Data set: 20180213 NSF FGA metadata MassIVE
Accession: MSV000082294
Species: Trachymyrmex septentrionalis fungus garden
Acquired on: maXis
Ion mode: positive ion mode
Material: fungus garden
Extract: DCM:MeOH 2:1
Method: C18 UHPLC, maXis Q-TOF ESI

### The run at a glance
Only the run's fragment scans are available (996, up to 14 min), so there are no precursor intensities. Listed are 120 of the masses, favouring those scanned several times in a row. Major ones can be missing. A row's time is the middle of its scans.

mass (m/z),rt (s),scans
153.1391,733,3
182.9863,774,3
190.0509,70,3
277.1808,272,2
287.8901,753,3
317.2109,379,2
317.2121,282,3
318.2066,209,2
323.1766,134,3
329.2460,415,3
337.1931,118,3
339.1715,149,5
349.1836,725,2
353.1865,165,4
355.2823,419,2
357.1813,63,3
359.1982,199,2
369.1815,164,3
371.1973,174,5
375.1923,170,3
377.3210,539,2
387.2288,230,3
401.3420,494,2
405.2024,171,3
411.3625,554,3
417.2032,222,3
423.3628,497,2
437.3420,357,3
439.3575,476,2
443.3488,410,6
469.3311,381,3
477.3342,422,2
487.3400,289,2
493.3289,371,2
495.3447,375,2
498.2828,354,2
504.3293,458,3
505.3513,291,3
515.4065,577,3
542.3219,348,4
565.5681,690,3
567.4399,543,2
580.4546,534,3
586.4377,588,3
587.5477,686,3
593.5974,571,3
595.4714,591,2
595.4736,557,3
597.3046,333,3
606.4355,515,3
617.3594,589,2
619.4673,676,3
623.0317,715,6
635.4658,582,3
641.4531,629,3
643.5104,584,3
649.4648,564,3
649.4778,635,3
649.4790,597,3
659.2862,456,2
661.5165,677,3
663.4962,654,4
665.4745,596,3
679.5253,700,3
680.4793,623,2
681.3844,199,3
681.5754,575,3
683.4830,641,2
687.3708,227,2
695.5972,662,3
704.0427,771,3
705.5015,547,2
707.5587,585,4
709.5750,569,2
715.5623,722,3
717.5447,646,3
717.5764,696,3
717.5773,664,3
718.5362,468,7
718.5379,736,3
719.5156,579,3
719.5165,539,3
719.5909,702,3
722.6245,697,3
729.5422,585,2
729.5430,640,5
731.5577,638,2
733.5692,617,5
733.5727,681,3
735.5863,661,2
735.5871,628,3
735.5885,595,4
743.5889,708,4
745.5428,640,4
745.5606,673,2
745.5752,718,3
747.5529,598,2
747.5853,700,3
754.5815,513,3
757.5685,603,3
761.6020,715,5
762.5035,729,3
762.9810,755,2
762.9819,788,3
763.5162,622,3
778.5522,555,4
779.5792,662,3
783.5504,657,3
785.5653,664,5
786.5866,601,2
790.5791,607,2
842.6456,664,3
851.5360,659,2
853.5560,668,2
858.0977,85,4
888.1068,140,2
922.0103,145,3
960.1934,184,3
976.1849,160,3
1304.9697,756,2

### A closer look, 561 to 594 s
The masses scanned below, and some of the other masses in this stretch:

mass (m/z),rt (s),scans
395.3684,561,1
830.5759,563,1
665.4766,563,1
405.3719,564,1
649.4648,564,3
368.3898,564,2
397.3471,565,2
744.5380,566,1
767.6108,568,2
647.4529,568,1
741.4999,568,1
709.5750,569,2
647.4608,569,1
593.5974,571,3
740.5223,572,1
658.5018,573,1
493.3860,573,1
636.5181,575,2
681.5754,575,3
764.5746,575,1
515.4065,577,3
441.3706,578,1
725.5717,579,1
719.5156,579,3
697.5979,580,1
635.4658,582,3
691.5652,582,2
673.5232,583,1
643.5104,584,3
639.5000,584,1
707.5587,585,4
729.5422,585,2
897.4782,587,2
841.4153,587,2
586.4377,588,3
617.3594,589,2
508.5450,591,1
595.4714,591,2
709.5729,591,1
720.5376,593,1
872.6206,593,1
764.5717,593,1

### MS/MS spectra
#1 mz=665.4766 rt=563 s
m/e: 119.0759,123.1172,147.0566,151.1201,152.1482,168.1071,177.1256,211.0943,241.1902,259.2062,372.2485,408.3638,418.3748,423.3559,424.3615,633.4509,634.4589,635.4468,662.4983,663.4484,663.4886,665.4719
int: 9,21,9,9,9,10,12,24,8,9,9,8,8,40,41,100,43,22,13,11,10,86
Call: Mass differences fit CH4O to 633.4509. Fragments with one fitting formula: 123.1172 C9H15+.

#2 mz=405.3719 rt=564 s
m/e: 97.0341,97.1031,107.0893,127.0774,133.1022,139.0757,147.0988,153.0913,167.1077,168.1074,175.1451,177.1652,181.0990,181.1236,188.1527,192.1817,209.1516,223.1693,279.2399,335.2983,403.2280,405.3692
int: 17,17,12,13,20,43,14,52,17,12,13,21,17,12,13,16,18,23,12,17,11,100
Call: Best ion formula, uncertain: C27H49O2+.

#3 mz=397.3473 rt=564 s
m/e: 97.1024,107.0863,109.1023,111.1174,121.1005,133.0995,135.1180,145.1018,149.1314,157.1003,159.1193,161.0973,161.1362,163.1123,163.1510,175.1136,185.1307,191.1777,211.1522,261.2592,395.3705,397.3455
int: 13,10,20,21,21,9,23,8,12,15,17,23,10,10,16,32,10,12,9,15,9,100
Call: Best ion formula, uncertain: C28H45O+.

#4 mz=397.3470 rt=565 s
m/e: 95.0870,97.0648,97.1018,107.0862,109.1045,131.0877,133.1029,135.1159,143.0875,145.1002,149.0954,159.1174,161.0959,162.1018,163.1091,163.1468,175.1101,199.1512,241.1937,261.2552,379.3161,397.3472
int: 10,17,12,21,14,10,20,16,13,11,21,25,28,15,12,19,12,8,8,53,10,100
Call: Best ion formula, uncertain: C28H45O+. Estimated probability 0.90. Class: Steroids and steroid derivatives.
Peak formulas, by exact mass:
  97.0648 C6H9O+
  97.1018 C7H13+
  107.0862 C8H11+
  135.1159 C10H15+
  145.1002 C11H13+
  149.0954 C10H13O+
  159.1174 C12H15+
  161.0959 C11H13O+
  163.1468 C12H19+
  175.1101 C12H15O+
  241.1937 C18H25+
  261.2552 C19H33+
  397.3472 C28H45O+ precursor
Possible structures for C28H44O [M+H]+ (probability):
  CC1=CC2=CC(=O)CCC2(C)C2CCC3(C)C(C(C)CCCC(C)C)CCC3C12: 0.08
  CCC(C)CCCC(C)C1CCC2C3C=CC4=CC(=O)CCC4(C)C3CCC12C: 0.08
  C=C1CC2C(CCC3(C)C(C(C)CCCC(C)C)CCC23)C2(C)CCC(=O)C=C12: 0.04
  not listed: 0.80

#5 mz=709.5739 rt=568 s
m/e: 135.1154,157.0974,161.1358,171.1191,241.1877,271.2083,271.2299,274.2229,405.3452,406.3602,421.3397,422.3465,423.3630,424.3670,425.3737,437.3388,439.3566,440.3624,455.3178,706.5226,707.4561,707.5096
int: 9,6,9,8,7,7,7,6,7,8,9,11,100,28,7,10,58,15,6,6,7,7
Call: Best ion formula, uncertain: C46H77O5+. A better scan would help confirm this. Estimated probability 0.77.
Peak formulas, by exact mass:
  135.1154 C10H15+
  423.3630 C30H47O+
  425.3737 C30H49O+
  437.3388 C30H45O2+
  439.3566 C30H47O2+
  455.3178 C29H43O4+

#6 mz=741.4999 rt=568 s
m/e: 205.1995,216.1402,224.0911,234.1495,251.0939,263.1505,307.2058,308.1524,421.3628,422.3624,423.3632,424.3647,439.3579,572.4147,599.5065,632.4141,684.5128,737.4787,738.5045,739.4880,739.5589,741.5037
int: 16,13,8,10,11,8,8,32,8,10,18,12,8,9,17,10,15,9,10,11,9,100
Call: No confident match or formula.

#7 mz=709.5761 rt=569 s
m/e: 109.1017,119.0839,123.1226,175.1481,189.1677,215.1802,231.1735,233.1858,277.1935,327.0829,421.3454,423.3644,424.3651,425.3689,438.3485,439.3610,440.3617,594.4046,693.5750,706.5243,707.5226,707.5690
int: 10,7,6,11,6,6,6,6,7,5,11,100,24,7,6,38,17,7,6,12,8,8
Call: Best ion formula, uncertain: C46H77O5+. Estimated probability 0.79.
Peak formulas, by exact mass:
  109.1017 C8H13+
  119.0839 C9H11+
  175.1481 C13H19+
  215.1802 C16H23+
  231.1735 C16H23O+
  277.1935 C21H25+
  421.3454 C30H45O+
  423.3644 C30H47O+

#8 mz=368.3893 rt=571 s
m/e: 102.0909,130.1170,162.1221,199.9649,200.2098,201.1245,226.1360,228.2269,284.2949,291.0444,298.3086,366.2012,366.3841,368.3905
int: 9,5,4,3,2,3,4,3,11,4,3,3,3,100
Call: Ion formula C24H50NO+; adduct and structure open. A better scan would help confirm this.

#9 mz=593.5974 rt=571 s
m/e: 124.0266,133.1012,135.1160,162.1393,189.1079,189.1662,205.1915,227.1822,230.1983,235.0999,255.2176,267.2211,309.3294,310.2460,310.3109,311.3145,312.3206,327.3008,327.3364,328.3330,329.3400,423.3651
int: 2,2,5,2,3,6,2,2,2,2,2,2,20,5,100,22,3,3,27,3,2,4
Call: Likely CCCCCCCCCCCCCCCCCC(=O)NCCNC(=O)CCCCCCCCCCCCCCCCC or a close isomer (C38H76N2O2, [M+H]+). Estimated probability 0.73. Class: Fatty Acyls.
Peak formulas, by exact mass:
  135.1160 C10H15+
  310.3109 C20H40NO+
  327.3364 C20H43N2O+

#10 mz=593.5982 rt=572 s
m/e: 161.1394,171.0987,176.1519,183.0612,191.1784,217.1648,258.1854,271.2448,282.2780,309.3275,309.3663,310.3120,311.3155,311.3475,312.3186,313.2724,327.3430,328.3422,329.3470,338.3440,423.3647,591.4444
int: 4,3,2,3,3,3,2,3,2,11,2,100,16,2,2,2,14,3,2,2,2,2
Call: Likely CCCCCCCCCCCCCCCCCC(=O)NCCNC(=O)CCCCCCCCCCCCCCCCC or a close isomer (C38H76N2O2, [M+H]+). Estimated probability 0.72. Class: Fatty Acyls.
Peak formulas, by exact mass:
  309.3275 C20H41N2+
  310.3120 C20H40NO+

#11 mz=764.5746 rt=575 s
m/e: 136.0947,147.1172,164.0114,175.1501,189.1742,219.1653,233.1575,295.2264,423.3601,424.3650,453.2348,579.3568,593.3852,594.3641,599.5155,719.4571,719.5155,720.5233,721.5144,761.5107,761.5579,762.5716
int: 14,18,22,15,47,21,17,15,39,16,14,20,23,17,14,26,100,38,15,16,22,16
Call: Mass differences fit C2H7N to 719.5155. Fragments with one fitting formula: 147.1172 C11H15+.

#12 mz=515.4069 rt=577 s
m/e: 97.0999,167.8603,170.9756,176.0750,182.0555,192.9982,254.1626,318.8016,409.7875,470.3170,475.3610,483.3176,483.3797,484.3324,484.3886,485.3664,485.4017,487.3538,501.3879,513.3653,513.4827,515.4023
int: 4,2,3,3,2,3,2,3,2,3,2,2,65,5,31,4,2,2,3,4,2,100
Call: Mass differences fit CH4O to 483.3797. Fragments with one fitting formula: 97.0999 C7H13+. Candidate ion formulas, none certain: C33H55O4+, score 0.34.

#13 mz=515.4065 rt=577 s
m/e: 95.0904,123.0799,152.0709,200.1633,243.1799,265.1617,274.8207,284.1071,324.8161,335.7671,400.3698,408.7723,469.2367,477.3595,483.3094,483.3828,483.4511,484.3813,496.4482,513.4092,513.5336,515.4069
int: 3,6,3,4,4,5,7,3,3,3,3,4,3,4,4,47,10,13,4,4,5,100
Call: Tentatively COC(C)(C)CCCC(C)(O)C1CCC2(C)C1C(O)CC1C3(C)CCC(O)C(C)(C)C3CCC12C (C31H56O4, [M+Na]+). Estimated probability 0.67.
Peak formulas, by exact mass:
  123.0799 C8H11O+
  483.3828 C30H52NaO3+
  515.4069 C31H56NaO4+ precursor
Possible structures for C31H56O4 [M+Na]+ (probability):
  COC(C)(C)CCCC(C)(O)C1CCC2(C)C1C(O)CC1C3(C)CCC(O)C(C)(C)C3CCC12C: 0.67
  not listed: 0.33

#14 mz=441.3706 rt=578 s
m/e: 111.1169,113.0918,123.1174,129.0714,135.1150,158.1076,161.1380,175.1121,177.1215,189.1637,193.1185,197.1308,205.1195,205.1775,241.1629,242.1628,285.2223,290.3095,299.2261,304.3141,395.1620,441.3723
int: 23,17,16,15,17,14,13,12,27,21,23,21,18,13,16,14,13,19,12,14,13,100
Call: Best ion formula, uncertain: C30H49O2+. Much of the strong signal is not assigned to this ion.

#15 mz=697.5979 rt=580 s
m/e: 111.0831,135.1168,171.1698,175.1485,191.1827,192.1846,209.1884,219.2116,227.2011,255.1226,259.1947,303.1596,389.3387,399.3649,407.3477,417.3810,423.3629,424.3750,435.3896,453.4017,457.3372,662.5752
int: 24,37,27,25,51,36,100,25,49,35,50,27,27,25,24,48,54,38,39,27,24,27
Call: Fragments with one fitting formula: 135.1168 C10H15+.

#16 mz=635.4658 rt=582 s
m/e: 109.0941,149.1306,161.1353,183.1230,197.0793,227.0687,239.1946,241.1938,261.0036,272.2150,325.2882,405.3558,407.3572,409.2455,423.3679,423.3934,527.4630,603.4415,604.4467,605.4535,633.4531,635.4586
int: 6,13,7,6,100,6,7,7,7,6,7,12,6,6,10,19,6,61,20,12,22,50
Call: Mass differences fit CH2O to 605.4535, CH4O to 603.4415.

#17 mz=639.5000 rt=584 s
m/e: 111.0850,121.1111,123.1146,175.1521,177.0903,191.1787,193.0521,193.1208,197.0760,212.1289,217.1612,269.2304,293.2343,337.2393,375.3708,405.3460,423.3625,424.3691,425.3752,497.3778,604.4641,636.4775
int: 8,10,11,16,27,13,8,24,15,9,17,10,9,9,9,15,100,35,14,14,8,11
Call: No annotation.

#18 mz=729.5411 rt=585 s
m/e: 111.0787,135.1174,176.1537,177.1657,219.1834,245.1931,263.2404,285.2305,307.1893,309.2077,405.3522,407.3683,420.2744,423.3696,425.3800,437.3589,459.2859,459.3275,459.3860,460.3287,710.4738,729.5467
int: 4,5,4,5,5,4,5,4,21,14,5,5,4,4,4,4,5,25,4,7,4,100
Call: Fragments with one fitting formula: 135.1174 C10H15+.

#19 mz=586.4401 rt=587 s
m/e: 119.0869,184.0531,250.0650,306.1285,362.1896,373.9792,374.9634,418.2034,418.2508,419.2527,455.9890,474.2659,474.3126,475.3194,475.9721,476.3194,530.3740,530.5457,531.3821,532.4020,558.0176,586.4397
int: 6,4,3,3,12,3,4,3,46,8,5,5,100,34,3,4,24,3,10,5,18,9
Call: C36H61NO3P+; most likely C36H60NO3P as [M+H]+. No structure assigned. Estimated probability 0.79. Class: Benzene and substituted derivatives.
Peak formulas, by exact mass:
  362.1896 C20H29NO3P+
  418.2508 C24H37NO3P+
  474.3126 C28H45NO3P+
  530.3740 C32H53NO3P+
  586.4397 C36H61NO3P+ precursor
Possible structures for C36H60NO3P [M+H]+ (probability):
  CCCCN(CCCC)P(=O)(Oc1ccc(C(C)(C)C)cc1C(C)(C)C)Oc1ccc(C(C)(C)C)cc1C(C)(C)C (in silico): 0.11
  CC(C)(C)c1cc(C(C)(C)C)c(OP(N)(=O)Oc2c(C(C)(C)C)cc(C(C)(C)C)cc2C(C)(C)C)c(C(C)(C)C)c1 (in silico): 0.03
  not listed: 0.86

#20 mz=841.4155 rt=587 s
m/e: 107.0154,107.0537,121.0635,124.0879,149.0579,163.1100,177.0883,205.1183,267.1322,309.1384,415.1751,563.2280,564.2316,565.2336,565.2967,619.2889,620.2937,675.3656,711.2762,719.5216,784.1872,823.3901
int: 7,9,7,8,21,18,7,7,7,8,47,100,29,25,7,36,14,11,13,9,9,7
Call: Tentatively CC(C)(C)c1cc(CCC(=O)OCC(COC(=O)CCc2ccc(O)cc2)(COC(=O)CCc2ccc(O)cc2)COC(=O)CCc2ccc(O)cc2)cc(C(C)(C)C)c1O (C49H60O12, [M+H]+). Estimated probability 0.59. Class: Carboxylic acids and derivatives. A better scan would help confirm this.
Peak formulas, by exact mass:
  121.0635 C8H9O+
  163.1100 C11H15O+
  415.1751 C23H27O7+
  563.2280 C32H35O9+
  619.2889 C36H43O9+
  675.3656 C44H51O6+
  711.2762 C41H43O11+
Possible structures for C49H60O12 [M+H]+ (probability):
  CC(C)(C)c1cc(CCC(=O)OCC(COC(=O)CCc2ccc(O)cc2)(COC(=O)CCc2ccc(O)cc2)COC(=O)CCc2ccc(O)cc2)cc(C(C)(C)C)c1O: 0.59
  not listed: 0.41

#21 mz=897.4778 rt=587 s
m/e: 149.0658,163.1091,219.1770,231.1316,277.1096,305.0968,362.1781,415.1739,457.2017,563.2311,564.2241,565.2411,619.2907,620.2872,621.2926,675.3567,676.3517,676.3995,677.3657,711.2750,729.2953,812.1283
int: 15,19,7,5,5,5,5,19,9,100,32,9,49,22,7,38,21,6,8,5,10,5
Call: Best ion formula, uncertain: C53H69O12+. Estimated probability 0.57.
Peak formulas, by exact mass:
  305.0968 C23H13O+
  415.1739 C23H27O7+
  457.2017 C29H29O5+
  563.2311 C32H35O9+
  565.2411 C32H37O9+
  619.2907 C36H43O9+
  675.3567 C40H51O9+
  677.3657 C40H53O9+
  711.2750 C41H43O11+
Possible structures for C53H68O12 [M+H]+ (probability):
  CC(C)(C)c1cc(CCC(=O)OCC(COC(=O)CCc2ccc(O)cc2)(COC(=O)CCc2ccc(O)cc2)COC(=O)CCc2cc(C(C)(C)C)c(O)c(C(C)(C)C)c2)ccc1O (in silico): 0.14
  not listed: 0.86

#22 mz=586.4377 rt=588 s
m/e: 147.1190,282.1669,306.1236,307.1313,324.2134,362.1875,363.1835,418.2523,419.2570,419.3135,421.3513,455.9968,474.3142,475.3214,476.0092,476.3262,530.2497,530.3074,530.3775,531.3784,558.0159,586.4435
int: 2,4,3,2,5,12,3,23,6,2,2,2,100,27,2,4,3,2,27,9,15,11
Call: C36H61NO3P+; most likely C36H60NO3P as [M+H]+. No structure assigned. Estimated probability 0.80. Class: Benzene and substituted derivatives.
Peak formulas, by exact mass:
  362.1875 C20H29NO3P+
  418.2523 C24H37NO3P+
  474.3142 C28H45NO3P+
  530.3775 C32H53NO3P+
  586.4435 C36H61NO3P+ precursor
Possible structures for C36H60NO3P [M+H]+ (probability):
  CCCCN(CCCC)P(=O)(Oc1ccc(C(C)(C)C)cc1C(C)(C)C)Oc1ccc(C(C)(C)C)cc1C(C)(C)C (in silico): 0.11
  CC(C)(C)c1cc(C(C)(C)C)c(OP(N)(=O)Oc2c(C(C)(C)C)cc(C(C)(C)C)cc2C(C)(C)C)c(C(C)(C)C)c1 (in silico): 0.03
  not listed: 0.86

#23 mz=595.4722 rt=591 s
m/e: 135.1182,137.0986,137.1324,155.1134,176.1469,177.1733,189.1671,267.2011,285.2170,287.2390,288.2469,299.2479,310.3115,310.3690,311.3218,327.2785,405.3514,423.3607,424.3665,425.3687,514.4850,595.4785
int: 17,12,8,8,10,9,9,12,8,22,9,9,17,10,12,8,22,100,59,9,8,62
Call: Fragments with one fitting formula: 137.1324 C10H17+.

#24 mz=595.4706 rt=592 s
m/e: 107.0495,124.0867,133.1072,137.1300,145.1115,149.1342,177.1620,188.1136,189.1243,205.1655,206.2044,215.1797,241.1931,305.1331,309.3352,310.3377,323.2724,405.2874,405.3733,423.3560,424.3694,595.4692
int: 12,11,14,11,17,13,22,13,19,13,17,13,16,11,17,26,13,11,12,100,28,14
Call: Best ion formula, uncertain: C39H63O4+. Another ion of the same compound would help confirm this. Much of the strong signal is not assigned to this ion.

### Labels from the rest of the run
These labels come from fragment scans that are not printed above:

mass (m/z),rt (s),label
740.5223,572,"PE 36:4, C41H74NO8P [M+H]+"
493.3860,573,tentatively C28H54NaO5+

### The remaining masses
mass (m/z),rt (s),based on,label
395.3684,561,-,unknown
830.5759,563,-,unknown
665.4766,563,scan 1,unknown
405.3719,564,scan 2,tentatively C27H49O2+
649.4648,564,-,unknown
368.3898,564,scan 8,probably C24H50NO+
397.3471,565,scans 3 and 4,tentatively C28H45O+
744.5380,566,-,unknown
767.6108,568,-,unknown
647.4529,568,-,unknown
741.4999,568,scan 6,unknown
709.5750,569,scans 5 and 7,tentatively C46H77O5+
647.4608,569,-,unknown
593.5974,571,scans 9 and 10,"likely CCCCCCCCCCCCCCCCCC(=O)NCCNC(=O)CCCCCCCCCCCCCCCCC or an isomer, C38H76N2O2 [M+H]+, usually a lab contaminant"
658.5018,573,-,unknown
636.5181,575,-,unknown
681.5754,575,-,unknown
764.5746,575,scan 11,unknown
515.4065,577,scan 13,"tentatively COC(C)(C)CCCC(C)(O)C1CCC2(C)C1C(O)CC1C3(C)CCC(O)C(C)(C)C3CCC12C, C31H56O4 [M+Na]+"
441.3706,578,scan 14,tentatively C30H49O2+ (the spectrum may be mixed)
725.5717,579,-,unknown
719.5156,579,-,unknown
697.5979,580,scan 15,unknown
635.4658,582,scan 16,unknown
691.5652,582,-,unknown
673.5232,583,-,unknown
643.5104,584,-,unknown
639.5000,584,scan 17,unknown
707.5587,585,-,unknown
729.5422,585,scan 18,unknown
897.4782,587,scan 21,tentatively C53H69O12+
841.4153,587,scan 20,"tentatively CC(C)(C)c1cc(CCC(=O)OCC(COC(=O)CCc2ccc(O)cc2)(COC(=O)CCc2ccc(O)cc2)COC(=O)CCc2ccc(O)cc2)cc(C(C)(C)C)c1O, C49H60O12 [M+H]+, usually a lab contaminant"
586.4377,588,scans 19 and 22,probably C36H60NO3P [M+H]+
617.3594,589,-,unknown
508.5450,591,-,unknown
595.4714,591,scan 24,tentatively C39H63O4+ (the spectrum may be mixed)
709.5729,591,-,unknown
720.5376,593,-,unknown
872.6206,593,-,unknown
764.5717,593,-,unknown